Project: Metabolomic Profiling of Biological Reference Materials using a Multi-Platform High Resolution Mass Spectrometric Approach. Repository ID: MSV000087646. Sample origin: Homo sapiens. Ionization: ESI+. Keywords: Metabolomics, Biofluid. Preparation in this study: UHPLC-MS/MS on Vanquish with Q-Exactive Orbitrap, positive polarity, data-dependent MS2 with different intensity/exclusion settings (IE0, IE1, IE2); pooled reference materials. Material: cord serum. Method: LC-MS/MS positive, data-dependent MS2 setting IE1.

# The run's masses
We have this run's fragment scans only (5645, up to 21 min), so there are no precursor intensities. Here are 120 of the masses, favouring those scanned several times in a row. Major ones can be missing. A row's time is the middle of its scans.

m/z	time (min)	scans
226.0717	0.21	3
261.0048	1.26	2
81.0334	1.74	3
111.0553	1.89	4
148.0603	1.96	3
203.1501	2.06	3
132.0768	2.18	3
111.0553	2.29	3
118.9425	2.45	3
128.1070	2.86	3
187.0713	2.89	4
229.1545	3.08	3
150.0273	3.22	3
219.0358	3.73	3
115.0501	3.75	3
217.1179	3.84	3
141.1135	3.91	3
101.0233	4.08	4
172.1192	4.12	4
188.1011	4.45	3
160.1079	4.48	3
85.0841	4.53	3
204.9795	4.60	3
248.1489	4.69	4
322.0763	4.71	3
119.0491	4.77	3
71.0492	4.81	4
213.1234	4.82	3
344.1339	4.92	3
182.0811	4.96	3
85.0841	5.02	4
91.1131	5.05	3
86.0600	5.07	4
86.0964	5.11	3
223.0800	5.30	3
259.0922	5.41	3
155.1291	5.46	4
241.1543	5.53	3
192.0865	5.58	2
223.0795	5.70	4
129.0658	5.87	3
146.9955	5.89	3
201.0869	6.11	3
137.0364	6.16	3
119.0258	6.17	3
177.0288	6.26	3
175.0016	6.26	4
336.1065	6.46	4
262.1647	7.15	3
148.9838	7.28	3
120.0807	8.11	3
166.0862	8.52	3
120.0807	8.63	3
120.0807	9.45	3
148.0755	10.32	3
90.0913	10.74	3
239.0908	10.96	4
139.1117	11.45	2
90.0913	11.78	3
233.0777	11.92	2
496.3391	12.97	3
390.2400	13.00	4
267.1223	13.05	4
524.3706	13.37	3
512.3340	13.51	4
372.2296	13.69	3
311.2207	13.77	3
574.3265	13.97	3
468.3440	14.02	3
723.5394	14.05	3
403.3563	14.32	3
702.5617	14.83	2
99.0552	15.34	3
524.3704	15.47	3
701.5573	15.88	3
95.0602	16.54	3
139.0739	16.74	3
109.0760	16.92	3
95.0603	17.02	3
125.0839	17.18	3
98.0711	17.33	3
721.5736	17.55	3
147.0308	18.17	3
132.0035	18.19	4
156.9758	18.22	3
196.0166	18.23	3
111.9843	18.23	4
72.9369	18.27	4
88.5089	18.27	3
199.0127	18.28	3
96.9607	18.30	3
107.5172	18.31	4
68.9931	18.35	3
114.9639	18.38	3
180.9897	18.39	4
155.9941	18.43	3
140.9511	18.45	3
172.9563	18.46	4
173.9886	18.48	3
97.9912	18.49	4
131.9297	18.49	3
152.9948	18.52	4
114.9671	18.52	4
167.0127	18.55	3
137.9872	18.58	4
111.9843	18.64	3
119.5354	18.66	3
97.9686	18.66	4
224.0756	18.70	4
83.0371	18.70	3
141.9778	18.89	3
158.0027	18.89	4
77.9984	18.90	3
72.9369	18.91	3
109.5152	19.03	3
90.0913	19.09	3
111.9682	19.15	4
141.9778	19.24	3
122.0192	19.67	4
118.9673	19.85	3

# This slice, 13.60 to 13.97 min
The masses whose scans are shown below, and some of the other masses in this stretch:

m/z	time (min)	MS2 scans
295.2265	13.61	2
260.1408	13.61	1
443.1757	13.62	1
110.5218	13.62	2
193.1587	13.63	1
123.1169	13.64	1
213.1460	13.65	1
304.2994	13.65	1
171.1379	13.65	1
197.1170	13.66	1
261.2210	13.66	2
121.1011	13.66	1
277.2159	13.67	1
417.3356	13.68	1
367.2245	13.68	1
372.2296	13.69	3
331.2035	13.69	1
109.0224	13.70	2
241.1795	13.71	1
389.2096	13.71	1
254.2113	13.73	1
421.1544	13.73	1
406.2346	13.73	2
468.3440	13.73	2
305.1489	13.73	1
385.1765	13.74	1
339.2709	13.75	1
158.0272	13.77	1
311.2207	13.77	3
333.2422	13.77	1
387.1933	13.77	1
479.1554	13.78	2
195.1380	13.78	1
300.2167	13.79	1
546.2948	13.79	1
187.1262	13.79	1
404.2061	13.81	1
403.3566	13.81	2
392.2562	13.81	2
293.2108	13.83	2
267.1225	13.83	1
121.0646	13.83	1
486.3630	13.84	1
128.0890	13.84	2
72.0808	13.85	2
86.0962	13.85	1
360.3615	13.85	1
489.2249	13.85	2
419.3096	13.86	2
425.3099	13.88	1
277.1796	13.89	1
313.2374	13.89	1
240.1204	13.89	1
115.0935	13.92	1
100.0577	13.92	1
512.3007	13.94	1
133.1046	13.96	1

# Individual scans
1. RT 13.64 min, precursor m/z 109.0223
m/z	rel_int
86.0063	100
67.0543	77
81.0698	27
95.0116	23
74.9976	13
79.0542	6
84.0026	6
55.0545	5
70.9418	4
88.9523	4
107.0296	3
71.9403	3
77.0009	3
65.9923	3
Unassigned.

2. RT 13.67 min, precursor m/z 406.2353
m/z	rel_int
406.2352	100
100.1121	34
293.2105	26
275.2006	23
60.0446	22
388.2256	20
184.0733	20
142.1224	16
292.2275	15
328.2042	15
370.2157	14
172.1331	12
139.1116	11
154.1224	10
Neutral losses: H2O to 388.2256. Tentative formulas, best first: C19H37NO6P+, score 0.79. Top candidate: [M+H]+ of C19H36NO6P. If C19H37NO6P+: peaks explained: 388.2256 C19H35NO5P+, 328.2042 C17H31NO3P+, 293.2105 C18H29O3+, 292.2275 C18H30NO2+, 275.2006 C18H27O2+, 184.0733 C5H15NO4P+, 172.1331 C9H18NO2+, 154.1224 C9H16NO+, 142.1224 C8H16NO+, 139.1116 C9H15O+, 100.1121 C6H14N+, 60.0446 C2H6NO+.

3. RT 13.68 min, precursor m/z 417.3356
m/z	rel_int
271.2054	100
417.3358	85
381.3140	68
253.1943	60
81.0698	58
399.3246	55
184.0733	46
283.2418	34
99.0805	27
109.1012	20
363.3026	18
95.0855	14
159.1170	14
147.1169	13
Level 4: C27H45O3+.
Fragment ions:
- m/z 81.0698 C6H9+
- m/z 95.0855 C7H11+
- m/z 99.0805 C6H11O+
- m/z 109.1012 C8H13+
- m/z 147.1169 C11H15+
- m/z 159.1170 C12H15+
- m/z 271.2054 C19H27O+ (C8H18O2 lost)
- m/z 283.2418 C21H31+ (C6H14O3 lost)
- m/z 381.3140 C27H41O+ (2 H2O lost)
- m/z 399.3246 C27H43O2+ (H2O lost)
- m/z 417.3358 C27H45O3+ precursor

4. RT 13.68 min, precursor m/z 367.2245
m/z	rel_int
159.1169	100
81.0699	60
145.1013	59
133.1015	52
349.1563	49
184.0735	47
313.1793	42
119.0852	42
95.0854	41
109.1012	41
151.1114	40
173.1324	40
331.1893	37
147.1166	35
By mass alone: 173.1324 C13H17+, 159.1169 C12H15+, 151.1114 C10H15O+, 147.1166 C11H15+, 145.1013 C11H13+, 133.1015 C10H13+, 119.0852 C9H11+, 109.1012 C8H13+, 95.0854 C7H11+, 81.0699 C6H9+. Tentative formulas, best first: C17H36O6P+, score 0.37.

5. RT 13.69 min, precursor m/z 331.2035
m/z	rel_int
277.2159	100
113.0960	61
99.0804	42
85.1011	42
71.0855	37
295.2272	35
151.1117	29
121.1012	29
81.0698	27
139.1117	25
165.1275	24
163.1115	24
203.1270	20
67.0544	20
Neutral losses: HCl to 295.2272. By mass alone: 165.1275 C11H17O+, 163.1115 C11H15O+, 151.1117 C10H15O+, 139.1117 C9H15O+, 121.1012 C9H13+, 113.0960 C7H13O+, 99.0804 C6H11O+, 85.1011 C6H13+, 81.0698 C6H9+, 71.0855 C5H11+, 67.0544 C5H7+.

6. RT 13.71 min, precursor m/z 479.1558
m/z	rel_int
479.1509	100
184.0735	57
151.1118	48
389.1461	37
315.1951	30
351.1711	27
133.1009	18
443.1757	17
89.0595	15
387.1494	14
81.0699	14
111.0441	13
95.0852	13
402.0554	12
By mass alone: 151.1118 C10H15O+, 133.1009 C10H13+, 111.0441 C6H7O2+, 95.0852 C7H11+, 89.0595 C4H9O2+, 81.0699 C6H9+.

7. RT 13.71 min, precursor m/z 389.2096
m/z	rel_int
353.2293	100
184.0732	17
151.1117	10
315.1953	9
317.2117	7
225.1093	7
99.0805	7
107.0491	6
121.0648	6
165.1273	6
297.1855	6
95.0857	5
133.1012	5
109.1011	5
Best ion formula, uncertain: C21H34KO4+. A better scan would help confirm this. Much of the strong signal is not assigned to this ion.

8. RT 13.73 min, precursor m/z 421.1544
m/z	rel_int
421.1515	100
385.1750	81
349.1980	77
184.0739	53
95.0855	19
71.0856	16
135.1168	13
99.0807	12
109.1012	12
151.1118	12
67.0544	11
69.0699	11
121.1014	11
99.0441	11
By mass alone: 151.1118 C10H15O+, 135.1168 C10H15+, 121.1014 C9H13+, 109.1012 C8H13+, 99.0807 C6H11O+, 99.0441 C5H7O2+, 95.0855 C7H11+, 71.0856 C5H11+, 69.0699 C5H9+, 67.0544 C5H7+.

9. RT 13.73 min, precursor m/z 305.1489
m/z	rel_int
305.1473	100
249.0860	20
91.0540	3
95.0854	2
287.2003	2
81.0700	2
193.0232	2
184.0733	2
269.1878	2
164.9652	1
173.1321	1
C12H27NaO5P+; most likely C12H27O5P as [M+Na]+. No structure assigned.
Fragment ions:
- m/z 81.0700 C6H9+
- m/z 91.0540 C7H7+
- m/z 95.0854 C7H11+
- m/z 193.0232 C4H11NaO5P+ (C8H16 lost)
- m/z 249.0860 C8H19NaO5P+ (C4H8 lost)
- m/z 305.1473 C12H27NaO5P+ precursor
Structure candidates for C12H27O5P [M+Na]+, most likely first:
- CCCCOOP(=O)(OCCCC)OCCCC (in silico): 4%
- dibutyl 3-hydroxybutyl phosphate, CCCCOP(=O)(OCCCC)OCCC(C)O: 4%
- CCCCOP(=O)(OCCCC)OCC(O)CC (in silico): 3%
- none of these: 89%

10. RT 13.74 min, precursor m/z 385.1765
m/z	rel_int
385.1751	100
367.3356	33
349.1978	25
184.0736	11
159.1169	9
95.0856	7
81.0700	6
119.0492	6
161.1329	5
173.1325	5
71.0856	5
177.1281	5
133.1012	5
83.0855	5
By mass alone: 173.1325 C13H17+, 161.1329 C12H17+, 159.1169 C12H15+, 133.1012 C10H13+, 95.0856 C7H11+, 83.0855 C6H11+, 81.0700 C6H9+, 71.0856 C5H11+.

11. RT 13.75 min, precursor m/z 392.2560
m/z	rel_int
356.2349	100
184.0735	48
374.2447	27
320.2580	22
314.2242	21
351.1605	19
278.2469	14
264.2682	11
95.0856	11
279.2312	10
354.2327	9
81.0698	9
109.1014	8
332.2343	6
Neutral losses: H2O to 374.2447, 2 H2O to 356.2349. Tentative formulas, best first: C19H39NO5P+, score 0.52; C20H39ClNO4+, score 0.10; C24H35NNaO2+, score 0.08. Top candidate: [M+H]+ of C19H38NO5P. If C19H39NO5P+: peaks explained: 374.2447 C19H37NO4P+, 356.2349 C19H35NO3P+, 332.2343 C17H35NO3P+, 279.2312 C18H31O2+, 278.2469 C18H32NO+, 264.2682 C18H34N+, 184.0735 C5H15NO4P+, 109.1014 C8H13+, 95.0856 C7H11+, 81.0698 C6H9+.

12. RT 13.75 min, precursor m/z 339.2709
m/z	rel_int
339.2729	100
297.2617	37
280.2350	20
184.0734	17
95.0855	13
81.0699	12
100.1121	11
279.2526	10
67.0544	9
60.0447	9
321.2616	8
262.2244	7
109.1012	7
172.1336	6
Neutral losses: H2O to 321.2616, C2H2O to 297.2617. By mass alone: 109.1012 C8H13+, 100.1121 C6H14N+, 95.0855 C7H11+, 81.0699 C6H9+, 67.0544 C5H7+, 60.0447 C2H6NO+.

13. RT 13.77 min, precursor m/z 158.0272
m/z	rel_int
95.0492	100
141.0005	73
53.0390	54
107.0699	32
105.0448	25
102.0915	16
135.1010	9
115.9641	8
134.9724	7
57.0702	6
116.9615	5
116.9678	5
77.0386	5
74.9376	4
Composition C6H8NO2S+; not identified further. Class: Benzene and substituted derivatives. A better scan would help confirm this.
Fragment ions:
- m/z 53.0390 C4H5+ (C2H3NO2S lost)
- m/z 77.0386 C6H5+ (H3NO2S lost)
- m/z 95.0492 C6H7O+ (HNOS lost)
- m/z 141.0005 C6H5O2S+ (NH3 lost)

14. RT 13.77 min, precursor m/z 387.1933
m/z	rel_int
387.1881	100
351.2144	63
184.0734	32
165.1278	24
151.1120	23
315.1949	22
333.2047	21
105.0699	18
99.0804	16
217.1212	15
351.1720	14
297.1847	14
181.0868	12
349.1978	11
Neutral losses: 2 H2O to 351.1720. By mass alone: 165.1278 C11H17O+, 151.1120 C10H15O+, 105.0699 C8H9+, 99.0804 C6H11O+.

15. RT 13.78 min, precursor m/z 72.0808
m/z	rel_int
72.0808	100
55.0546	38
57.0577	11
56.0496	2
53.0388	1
Composition C4H10N+; not identified further.
Fragment ions:
- m/z 55.0546 C4H7+ (NH3 lost)
- m/z 56.0496 C3H6N+ (CH4 lost)
- m/z 72.0808 C4H10N+ precursor

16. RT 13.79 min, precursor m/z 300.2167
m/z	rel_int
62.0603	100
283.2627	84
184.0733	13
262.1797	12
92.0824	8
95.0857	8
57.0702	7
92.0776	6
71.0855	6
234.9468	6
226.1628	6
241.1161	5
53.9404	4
Best ion formula, uncertain: C16H30NO4+. A better scan would help confirm this.
Fragment ions:
- m/z 57.0702 C4H9+
- m/z 62.0603 C2H8NO+
- m/z 71.0855 C5H11+
- m/z 95.0857 C7H11+

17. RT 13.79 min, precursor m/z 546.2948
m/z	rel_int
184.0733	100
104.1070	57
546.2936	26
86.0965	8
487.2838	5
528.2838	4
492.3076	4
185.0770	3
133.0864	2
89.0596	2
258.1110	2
By mass alone: 104.1070 C5H14NO+, 86.0965 C5H12N+.

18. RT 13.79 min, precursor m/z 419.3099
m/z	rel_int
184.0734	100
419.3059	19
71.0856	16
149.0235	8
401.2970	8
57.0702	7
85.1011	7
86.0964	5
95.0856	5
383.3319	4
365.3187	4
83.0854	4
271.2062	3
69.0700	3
By mass alone: 85.1011 C6H13+, 71.0856 C5H11+, 57.0702 C4H9+.

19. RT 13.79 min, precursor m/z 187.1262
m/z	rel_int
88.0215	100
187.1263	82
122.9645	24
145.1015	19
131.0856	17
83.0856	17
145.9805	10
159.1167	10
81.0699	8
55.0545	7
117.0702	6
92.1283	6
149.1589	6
[M+H]+ of C9H18N2S; best candidate, uncertain: 3-cyclohexyl-1,1-dimethylthiourea, CN(C)C(=S)NC1CCCCC1. A better scan would help confirm this.
Fragment ions:
- m/z 55.0545 C4H7+ (C5H12N2S lost)
- m/z 81.0699 C6H9+ (C3H10N2S lost)
- m/z 83.0856 C6H11+ (C3H8N2S lost)
- m/z 88.0215 C3H6NS+ (C6H13N lost)
- m/z 187.1263 C9H19N2S+ precursor
Structure candidates for C9H18N2S [M+H]+, most likely first:
- 3-cyclohexyl-1,1-dimethylthiourea, CN(C)C(=S)NC1CCCCC1: 57%
- none of these: 43%

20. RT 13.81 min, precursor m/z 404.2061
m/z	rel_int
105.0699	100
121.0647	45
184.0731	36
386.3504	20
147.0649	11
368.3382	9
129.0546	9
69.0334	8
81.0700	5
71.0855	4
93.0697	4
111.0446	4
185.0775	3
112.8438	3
Tentative formulas, best first: C22H30NO6+, score 0.70. If C22H30NO6+: assigned ions: 147.0649 C6H11O4+, 129.0546 C6H9O3+, 121.0647 C8H9O+, 105.0699 C8H9+, 93.0697 C7H9+, 81.0700 C6H9+, 71.0855 C5H11+, 69.0334 C4H5O+.

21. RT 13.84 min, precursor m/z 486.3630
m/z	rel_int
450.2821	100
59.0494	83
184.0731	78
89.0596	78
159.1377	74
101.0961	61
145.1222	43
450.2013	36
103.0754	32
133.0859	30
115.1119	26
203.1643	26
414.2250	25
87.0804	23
By mass alone: 159.1377 C9H19O2+, 145.1222 C8H17O2+, 133.0859 C6H13O3+, 115.1119 C7H15O+, 103.0754 C5H11O2+, 101.0961 C6H13O+, 89.0596 C4H9O2+, 87.0804 C5H11O+, 59.0494 C3H7O+.

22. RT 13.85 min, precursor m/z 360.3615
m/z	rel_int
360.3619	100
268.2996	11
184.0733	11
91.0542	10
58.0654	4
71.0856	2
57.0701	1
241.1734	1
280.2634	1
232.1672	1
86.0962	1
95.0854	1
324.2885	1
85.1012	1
By mass alone: 95.0854 C7H11+, 91.0542 C7H7+, 86.0962 C5H12N+, 85.1012 C6H13+, 71.0856 C5H11+, 58.0654 C3H8N+, 57.0701 C4H9+.

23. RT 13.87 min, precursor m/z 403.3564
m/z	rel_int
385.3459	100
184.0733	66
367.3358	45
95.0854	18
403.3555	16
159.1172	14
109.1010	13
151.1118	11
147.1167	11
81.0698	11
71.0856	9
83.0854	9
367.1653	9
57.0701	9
Neutral losses: H2O to 385.3459, 2 H2O to 367.3358. By mass alone: 159.1172 C12H15+, 151.1118 C10H15O+, 147.1167 C11H15+, 109.1010 C8H13+, 95.0854 C7H11+, 83.0854 C6H11+, 81.0698 C6H9+, 71.0856 C5H11+, 57.0701 C4H9+.

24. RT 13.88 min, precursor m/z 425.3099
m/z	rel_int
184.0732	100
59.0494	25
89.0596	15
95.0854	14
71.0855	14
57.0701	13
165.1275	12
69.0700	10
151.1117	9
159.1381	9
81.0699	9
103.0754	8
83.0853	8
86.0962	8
By mass alone: 165.1275 C11H17O+, 159.1381 C9H19O2+, 151.1117 C10H15O+, 103.0754 C5H11O2+, 95.0854 C7H11+, 89.0596 C4H9O2+, 86.0962 C5H12N+, 83.0853 C6H11+, 81.0699 C6H9+, 71.0855 C5H11+, 69.0700 C5H9+, 59.0494 C3H7O+, 57.0701 C4H9+.

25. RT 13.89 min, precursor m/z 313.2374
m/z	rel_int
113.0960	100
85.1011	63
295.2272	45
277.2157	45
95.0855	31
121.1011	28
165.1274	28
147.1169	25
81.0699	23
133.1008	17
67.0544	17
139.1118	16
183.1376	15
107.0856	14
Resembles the [M+H-H2O]+ spectrum of FA 18:1;O2 (m/z 297.2424); the precursor differs by +O. Ion formula C18H33O4+. Suggests an extra oxygen (hydroxylated or oxidized form). The scaffold is a hypothesis.
Fragment ions:
- m/z 67.0544 C5H7+
- m/z 81.0699 C6H9+
- m/z 85.1011 C6H13+
- m/z 95.0855 C7H11+
- m/z 107.0856 C8H11+
- m/z 113.0960 C7H13O+
- m/z 121.1011 C9H13+ (C9H20O4 lost)
- m/z 133.1008 C10H13+
- m/z 139.1118 C9H15O+ (C9H18O3 lost)
- m/z 147.1169 C11H15+
- m/z 165.1274 C11H17O+ (C7H16O3 lost)
- m/z 183.1376 C11H19O2+ (C7H14O2 lost)
- m/z 277.2157 C18H29O2+ (2 H2O lost)
- m/z 295.2272 C18H31O3+ (H2O lost)

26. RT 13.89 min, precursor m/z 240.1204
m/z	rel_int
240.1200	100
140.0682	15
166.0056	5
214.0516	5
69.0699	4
C10H19NNaO4+; most likely C10H19NO4 as [M+Na]+. No structure assigned.
Fragment ions:
- m/z 69.0699 C5H9+ (C5H10NNaO4 lost)
- m/z 140.0682 C5H11NNaO2+ (C5H8O2 lost)
- m/z 240.1200 C10H19NNaO4+ precursor
Structure candidates for C10H19NO4 [M+Na]+, most likely first:
- 5-[(2-methylpropan-2-yl)oxycarbonylamino]pentanoic acid, CC(C)(C)OC(=O)NCCCCC(=O)O: 8%
- Boc-N-Me-Aib-OH, CN(C(=O)OC(C)(C)C)C(C)(C)C(=O)O: 4%
- none of these: 88%

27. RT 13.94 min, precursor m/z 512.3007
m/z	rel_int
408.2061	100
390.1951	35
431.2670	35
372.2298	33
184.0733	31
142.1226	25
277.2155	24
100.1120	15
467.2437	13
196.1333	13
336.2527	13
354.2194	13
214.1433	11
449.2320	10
Neutral losses: C2H7N to 467.2437. By mass alone: 142.1226 C8H16NO+, 100.1120 C6H14N+.

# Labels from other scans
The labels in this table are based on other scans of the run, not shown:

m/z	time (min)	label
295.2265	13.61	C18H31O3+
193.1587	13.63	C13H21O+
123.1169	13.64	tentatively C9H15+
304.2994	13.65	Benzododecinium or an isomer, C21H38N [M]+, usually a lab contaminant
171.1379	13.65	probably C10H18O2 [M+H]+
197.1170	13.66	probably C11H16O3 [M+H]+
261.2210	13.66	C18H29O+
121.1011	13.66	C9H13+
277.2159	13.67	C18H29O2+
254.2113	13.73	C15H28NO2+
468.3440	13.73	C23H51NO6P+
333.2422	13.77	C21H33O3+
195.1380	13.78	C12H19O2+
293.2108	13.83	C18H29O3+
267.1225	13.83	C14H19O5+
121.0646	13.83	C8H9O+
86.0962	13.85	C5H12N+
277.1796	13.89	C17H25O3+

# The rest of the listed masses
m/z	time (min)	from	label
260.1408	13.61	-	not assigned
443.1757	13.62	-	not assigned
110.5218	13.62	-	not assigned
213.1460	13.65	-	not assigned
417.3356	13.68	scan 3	C27H45O3+
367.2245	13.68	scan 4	not assigned
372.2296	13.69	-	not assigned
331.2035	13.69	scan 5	not assigned
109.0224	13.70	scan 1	not assigned
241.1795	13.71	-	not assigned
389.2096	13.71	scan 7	tentatively C21H34KO4+ (the spectrum may be mixed)
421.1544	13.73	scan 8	not assigned
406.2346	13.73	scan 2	not assigned
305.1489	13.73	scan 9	probably C12H27O5P [M+Na]+
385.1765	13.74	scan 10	not assigned
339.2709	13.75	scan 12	not assigned
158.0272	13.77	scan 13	probably C6H8NO2S+
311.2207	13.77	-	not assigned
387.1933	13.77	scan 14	not assigned
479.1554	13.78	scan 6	not assigned
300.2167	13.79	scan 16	tentatively C16H30NO4+
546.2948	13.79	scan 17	not assigned
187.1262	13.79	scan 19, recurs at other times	tentatively 3-cyclohexyl-1,1-dimethylthiourea, C9H18N2S [M+H]+ (perhaps background, or a peak's tail)
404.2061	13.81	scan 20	not assigned
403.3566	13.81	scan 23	not assigned
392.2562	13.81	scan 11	not assigned
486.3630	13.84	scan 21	not assigned
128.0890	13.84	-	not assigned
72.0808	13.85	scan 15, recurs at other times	C4H10N+ (perhaps background, or a peak's tail)
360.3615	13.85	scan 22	not assigned
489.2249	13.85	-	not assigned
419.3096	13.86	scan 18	not assigned
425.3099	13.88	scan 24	not assigned
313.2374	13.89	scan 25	C18H33O4+
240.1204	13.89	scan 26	probably C10H19NO4 [M+Na]+
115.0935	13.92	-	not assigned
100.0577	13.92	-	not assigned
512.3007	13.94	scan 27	not assigned
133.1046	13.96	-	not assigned